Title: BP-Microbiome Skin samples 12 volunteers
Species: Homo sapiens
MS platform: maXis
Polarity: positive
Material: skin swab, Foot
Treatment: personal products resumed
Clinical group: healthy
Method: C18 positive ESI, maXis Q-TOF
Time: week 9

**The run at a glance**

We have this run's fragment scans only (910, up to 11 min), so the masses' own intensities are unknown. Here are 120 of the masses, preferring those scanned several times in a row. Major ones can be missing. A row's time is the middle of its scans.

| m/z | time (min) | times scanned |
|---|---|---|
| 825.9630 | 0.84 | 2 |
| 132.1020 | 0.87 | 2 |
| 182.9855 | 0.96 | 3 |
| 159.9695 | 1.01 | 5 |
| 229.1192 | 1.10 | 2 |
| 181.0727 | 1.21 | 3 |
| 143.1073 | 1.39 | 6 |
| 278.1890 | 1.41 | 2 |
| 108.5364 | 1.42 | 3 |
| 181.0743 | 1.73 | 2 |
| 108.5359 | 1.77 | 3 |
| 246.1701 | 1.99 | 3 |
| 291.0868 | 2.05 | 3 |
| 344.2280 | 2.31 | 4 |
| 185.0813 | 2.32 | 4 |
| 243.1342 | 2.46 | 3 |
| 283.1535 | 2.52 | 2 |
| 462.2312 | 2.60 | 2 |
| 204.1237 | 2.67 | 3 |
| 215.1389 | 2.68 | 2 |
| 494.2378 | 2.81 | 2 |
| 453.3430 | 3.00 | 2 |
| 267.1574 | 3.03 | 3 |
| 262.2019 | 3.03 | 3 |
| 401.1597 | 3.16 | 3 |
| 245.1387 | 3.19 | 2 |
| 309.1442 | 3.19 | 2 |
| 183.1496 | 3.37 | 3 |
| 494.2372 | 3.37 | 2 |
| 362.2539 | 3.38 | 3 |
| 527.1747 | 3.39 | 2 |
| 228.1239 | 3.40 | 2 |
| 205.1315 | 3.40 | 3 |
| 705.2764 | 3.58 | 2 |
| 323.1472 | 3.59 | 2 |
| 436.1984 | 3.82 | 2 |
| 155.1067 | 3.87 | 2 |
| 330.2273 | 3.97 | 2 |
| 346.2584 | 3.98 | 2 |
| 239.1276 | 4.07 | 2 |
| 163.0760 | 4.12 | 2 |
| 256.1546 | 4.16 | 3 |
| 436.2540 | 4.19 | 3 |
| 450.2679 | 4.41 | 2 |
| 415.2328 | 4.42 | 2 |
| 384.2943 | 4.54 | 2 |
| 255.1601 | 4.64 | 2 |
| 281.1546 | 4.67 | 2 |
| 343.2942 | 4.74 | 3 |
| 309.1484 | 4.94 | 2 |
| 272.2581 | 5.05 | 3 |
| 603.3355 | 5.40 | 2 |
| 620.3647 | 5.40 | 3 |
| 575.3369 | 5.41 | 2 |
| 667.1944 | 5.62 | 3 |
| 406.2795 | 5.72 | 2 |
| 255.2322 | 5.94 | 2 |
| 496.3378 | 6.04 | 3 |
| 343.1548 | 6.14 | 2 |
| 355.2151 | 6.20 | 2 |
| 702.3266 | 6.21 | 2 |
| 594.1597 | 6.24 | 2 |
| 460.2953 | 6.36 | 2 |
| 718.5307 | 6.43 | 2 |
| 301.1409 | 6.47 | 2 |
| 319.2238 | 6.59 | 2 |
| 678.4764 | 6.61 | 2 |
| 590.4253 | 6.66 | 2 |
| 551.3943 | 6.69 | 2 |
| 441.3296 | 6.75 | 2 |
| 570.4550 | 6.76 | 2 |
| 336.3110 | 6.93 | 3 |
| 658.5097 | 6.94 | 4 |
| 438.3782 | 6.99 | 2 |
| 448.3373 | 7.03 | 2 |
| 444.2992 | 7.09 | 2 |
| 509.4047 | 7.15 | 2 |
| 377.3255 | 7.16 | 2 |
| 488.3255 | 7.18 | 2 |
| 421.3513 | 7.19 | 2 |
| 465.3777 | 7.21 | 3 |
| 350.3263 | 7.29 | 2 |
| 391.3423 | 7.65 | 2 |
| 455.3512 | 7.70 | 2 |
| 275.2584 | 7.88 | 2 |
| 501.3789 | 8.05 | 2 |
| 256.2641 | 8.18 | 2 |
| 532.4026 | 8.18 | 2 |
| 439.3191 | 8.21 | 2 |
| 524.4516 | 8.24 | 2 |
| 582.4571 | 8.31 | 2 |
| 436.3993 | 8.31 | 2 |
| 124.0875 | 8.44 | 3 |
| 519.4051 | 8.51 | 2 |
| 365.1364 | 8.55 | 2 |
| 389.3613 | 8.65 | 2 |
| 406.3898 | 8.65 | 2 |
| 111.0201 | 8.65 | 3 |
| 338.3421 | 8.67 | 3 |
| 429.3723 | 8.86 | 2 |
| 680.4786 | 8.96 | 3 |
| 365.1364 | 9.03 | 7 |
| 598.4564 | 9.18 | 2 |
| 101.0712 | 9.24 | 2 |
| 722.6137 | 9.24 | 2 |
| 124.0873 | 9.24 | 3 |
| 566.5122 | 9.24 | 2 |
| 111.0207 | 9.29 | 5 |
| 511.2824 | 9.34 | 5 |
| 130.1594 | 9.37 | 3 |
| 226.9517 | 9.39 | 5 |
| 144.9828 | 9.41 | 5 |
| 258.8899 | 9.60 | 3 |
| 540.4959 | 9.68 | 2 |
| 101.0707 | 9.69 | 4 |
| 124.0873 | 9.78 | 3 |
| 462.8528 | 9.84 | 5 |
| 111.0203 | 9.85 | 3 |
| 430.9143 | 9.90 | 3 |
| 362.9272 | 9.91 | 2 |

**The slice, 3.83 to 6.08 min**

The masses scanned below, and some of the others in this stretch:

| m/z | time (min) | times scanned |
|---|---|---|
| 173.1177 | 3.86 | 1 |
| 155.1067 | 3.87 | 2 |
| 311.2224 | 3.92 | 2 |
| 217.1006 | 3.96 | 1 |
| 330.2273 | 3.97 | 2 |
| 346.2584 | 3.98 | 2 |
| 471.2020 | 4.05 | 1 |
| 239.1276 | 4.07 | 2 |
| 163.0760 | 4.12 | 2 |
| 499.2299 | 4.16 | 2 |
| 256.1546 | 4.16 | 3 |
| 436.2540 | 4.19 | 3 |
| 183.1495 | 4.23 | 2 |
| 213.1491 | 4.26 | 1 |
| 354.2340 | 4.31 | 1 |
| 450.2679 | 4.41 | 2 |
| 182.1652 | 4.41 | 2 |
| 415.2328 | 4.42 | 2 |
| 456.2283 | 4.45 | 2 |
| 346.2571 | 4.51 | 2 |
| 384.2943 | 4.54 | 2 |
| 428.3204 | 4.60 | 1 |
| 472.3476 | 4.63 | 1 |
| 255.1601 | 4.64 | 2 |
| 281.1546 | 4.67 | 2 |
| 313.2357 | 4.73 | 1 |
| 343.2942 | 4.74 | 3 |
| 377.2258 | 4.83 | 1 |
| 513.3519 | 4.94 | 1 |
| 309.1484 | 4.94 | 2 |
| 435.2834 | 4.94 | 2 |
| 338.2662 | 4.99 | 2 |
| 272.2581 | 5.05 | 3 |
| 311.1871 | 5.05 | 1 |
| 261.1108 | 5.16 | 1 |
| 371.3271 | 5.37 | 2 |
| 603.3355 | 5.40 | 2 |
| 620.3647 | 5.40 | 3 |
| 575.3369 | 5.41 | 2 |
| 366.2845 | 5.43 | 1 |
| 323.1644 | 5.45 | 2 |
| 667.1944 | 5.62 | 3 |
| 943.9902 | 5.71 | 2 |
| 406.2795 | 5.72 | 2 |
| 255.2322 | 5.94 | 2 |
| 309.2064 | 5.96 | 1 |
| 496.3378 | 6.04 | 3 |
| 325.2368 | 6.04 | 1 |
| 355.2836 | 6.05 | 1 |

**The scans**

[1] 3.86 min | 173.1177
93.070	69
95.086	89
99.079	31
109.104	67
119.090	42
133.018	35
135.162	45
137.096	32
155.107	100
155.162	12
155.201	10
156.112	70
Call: C9H17O3+; most likely C9H16O3 as [M+H]+. No structure assigned. A better scan would help confirm this. (p = 0.93).
Structure candidates for C9H16O3 [M+H]+, most likely first: Hexacyclonate, O=C(O)CC1(CO)CCCCC1, p=22% | 6-(2-hydroxybutyl)oxan-2-one, CCC(O)CC1CCCC(=O)O1, p=8% | FA 9:1+1O, O=CCCCCCCCC(=O)O, p=7% | 8-oxo-nonanoic acid, CC(=O)CCCCCCC(=O)O, p=6% | something else, p=57%
Assigned peaks: 155.107 C9H15O2+ (H2O lost) | 137.096 C9H13O+ (2 H2O lost) | 99.079 C6H11O+ (C3H6O2 lost) | 95.086 C7H11+ (C2H6O3 lost) | 93.070 C7H9+

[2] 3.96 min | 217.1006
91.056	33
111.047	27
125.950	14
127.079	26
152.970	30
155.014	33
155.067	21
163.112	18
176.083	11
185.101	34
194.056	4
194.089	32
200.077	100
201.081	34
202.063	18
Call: Ion formula C9H17N2O2S+; adduct and structure open. A better scan would help confirm this.

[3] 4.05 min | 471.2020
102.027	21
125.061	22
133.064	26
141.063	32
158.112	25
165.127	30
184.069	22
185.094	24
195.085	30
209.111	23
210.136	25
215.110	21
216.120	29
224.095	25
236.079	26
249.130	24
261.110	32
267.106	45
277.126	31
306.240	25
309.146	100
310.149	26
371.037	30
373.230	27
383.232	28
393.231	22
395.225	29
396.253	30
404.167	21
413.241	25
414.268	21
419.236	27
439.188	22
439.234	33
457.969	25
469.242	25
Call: Best ion formula, uncertain: C26H31O8+. Some main peaks are unassigned, so the spectrum may be mixed.

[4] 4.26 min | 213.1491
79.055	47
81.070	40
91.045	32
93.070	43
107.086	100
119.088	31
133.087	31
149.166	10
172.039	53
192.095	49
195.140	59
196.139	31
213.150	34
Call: Best ion formula, uncertain: C12H21O3+. (p = 0.70).
Assigned peaks: 213.150 C12H21O3+ (precursor) | 107.086 C8H11+ | 93.070 C7H9+ | 81.070 C6H9+ | 79.055 C6H7+

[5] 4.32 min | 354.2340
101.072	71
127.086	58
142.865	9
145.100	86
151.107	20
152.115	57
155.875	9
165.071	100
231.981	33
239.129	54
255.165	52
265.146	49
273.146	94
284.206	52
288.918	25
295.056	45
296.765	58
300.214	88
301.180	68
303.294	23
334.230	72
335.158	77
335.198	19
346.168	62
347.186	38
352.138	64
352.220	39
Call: By mass alone: 151.107 C5H15N2O3+, 101.072 C4H9N2O+.

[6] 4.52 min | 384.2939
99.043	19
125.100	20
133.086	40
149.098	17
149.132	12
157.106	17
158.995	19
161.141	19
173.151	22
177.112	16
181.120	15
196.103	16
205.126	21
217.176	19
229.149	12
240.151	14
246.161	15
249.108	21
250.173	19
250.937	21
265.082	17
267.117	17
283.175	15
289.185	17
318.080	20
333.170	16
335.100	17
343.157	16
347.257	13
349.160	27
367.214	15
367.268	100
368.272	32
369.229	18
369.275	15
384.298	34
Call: Mass differences fit NH3 to 367.268. By mass alone: 161.141 C6H17N4O+.

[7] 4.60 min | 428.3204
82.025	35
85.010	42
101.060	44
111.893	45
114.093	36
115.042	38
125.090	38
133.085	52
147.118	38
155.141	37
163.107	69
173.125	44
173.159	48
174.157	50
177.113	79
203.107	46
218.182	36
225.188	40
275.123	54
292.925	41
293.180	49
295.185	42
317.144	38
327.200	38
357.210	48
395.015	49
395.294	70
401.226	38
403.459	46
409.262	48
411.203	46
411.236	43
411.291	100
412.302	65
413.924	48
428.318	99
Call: Best ion formula, uncertain: C20H46NO8+. The call may need more than this one scan. Some main peaks are unassigned, so the spectrum may be mixed.

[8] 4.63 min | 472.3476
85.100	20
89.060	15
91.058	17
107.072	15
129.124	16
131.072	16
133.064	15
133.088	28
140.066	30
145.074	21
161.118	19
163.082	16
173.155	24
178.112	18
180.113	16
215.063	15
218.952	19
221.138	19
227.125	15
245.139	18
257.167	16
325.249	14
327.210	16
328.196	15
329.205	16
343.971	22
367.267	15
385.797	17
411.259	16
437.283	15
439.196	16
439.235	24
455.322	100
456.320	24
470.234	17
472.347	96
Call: Best ion formula, uncertain: C22H50NO9+. The call may need more than this one scan.

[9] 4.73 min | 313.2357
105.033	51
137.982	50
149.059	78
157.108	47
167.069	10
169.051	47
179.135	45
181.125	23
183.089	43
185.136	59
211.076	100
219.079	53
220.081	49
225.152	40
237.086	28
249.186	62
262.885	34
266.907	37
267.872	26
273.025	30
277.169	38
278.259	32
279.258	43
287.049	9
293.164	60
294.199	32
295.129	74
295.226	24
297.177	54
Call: Best ion formula, uncertain: C18H33O4+. A better scan would help confirm this. Some main peaks are unassigned, so the spectrum may be mixed.

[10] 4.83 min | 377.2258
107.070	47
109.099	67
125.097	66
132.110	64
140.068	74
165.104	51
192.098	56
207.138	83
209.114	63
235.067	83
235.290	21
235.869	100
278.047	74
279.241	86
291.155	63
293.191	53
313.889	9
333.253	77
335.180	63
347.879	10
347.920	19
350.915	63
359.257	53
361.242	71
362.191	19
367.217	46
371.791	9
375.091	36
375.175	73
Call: Mass differences fit C3H6 to 335.180. By mass alone: 125.097 C8H13O+, 107.070 C4H11O3+.

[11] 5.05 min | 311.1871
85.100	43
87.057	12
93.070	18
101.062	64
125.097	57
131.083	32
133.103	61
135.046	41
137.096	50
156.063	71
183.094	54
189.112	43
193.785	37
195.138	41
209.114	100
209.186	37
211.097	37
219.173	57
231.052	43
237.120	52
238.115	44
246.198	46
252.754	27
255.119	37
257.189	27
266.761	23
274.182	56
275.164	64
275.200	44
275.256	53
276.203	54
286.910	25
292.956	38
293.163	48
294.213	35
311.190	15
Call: Mass differences fit 2 H2O to 275.164. By mass alone: 125.097 C8H13O+, 93.070 C7H9+, 85.100 C6H13+.

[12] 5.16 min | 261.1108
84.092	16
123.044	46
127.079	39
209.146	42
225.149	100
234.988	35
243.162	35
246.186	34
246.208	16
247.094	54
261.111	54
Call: Ion formula C13H18NaO4+; adduct and structure open. Another ion of the same compound would help confirm this. Some main peaks are unassigned, so the spectrum may be mixed.

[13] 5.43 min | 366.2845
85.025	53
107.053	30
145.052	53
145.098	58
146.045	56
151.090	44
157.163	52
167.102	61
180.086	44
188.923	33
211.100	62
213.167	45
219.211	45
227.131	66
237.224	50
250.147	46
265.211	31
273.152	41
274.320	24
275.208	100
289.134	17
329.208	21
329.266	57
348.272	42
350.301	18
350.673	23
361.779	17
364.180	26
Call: Best ion formula, uncertain: C18H40NO6+. A better scan would help confirm this. Some main peaks are unassigned, so the spectrum may be mixed.

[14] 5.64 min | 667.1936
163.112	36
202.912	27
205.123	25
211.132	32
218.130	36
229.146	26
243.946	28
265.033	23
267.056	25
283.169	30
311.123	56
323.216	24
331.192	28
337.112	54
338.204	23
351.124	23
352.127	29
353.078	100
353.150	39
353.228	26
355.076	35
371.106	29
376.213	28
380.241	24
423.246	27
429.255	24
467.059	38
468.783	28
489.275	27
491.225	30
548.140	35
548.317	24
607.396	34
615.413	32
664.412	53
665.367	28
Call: Tentative formulas, best first: C24H35N4O18+, score 0.09.

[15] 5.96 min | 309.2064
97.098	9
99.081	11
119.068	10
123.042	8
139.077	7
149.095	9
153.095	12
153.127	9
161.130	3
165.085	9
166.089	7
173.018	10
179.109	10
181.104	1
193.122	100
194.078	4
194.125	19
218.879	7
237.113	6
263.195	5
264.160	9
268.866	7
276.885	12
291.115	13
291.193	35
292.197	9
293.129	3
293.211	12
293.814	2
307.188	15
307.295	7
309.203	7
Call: Best ion formula, uncertain: C18H29O4+. (p = 0.88).
Assigned peaks: 309.203 C18H29O4+ (precursor) | 291.193 C18H27O3+ (H2O lost) | 237.113 C13H17O4+ (C5H12 lost) | 193.122 C12H17O2+ | 153.127 C10H17O+ | 149.095 C10H13O+ | 99.081 C6H11O+

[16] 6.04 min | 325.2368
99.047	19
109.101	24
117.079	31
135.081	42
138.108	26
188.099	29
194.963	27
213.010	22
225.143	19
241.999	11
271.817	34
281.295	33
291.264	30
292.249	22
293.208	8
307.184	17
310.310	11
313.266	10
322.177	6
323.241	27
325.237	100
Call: Best ion formula, uncertain: C17H34NaO4+. Another ion of the same compound would help confirm this. Some main peaks are unassigned, so the spectrum may be mixed.

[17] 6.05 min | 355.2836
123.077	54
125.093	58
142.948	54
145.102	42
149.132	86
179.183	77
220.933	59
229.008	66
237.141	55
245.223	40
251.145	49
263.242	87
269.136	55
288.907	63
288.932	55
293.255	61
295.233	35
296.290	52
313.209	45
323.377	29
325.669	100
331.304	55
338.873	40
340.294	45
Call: Ion formula C21H39O4+; adduct and structure open. A better scan would help confirm this. Some main peaks are unassigned, so the spectrum may be mixed.

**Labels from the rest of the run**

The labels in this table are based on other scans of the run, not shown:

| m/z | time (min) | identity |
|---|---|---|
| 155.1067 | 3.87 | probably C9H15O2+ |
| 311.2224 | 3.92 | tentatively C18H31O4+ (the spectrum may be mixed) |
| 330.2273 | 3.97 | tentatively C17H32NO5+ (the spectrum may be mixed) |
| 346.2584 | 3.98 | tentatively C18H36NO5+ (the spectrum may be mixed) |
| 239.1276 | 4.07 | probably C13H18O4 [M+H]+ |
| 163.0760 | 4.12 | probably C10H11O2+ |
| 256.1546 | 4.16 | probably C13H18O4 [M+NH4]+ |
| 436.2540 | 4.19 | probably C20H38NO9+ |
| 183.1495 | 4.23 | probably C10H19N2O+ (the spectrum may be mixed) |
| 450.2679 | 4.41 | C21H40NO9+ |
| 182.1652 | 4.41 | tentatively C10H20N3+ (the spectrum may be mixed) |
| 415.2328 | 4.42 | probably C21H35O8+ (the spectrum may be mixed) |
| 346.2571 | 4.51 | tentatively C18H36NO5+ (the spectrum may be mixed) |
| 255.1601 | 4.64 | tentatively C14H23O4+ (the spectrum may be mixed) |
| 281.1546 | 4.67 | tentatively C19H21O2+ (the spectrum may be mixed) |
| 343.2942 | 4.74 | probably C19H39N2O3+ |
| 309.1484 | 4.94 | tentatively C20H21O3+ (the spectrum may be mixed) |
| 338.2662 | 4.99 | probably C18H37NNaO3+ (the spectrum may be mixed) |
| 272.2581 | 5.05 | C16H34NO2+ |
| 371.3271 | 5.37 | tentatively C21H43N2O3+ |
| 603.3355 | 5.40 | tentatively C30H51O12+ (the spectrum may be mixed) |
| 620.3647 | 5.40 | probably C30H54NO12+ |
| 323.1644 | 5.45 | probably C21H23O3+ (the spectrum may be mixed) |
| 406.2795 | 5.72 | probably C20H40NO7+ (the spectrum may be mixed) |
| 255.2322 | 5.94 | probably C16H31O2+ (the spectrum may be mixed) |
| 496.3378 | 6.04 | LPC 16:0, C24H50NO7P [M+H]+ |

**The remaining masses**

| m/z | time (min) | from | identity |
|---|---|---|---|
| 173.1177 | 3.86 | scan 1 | probably C9H16O3 [M+H]+ |
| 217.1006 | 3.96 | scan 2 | probably C9H17N2O2S+ |
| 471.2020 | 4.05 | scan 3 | tentatively C26H31O8+ (the spectrum may be mixed) |
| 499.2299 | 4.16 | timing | probably [2M+Na]+ of the molecule that gives 256.1546 (C13H18O4) |
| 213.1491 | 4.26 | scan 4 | tentatively C12H21O3+ |
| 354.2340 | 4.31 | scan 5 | unknown |
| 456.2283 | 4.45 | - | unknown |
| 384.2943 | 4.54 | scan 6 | unknown |
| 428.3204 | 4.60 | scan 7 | tentatively C20H46NO8+ (the spectrum may be mixed) |
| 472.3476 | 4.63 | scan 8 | tentatively C22H50NO9+ |
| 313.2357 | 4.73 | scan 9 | tentatively C18H33O4+ (the spectrum may be mixed) |
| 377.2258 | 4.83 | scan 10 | unknown |
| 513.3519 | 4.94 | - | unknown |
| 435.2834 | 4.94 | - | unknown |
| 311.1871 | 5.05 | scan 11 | unknown |
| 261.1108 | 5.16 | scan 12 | probably C13H18NaO4+ (the spectrum may be mixed) |
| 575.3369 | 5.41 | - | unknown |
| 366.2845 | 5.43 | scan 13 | tentatively C18H40NO6+ (the spectrum may be mixed) |
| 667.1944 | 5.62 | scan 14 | unknown |
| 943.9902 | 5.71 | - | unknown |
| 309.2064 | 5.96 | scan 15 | tentatively C18H29O4+ |
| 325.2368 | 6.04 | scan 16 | tentatively C17H34NaO4+ (the spectrum may be mixed) |
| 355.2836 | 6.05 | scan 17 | probably C21H39O4+ (the spectrum may be mixed) |

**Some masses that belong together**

- At 4.16 min, 2 masses probably come from one molecule, C13H18O4: 256.1546 [M+NH4]+ and 499.2299 [2M+Na]+.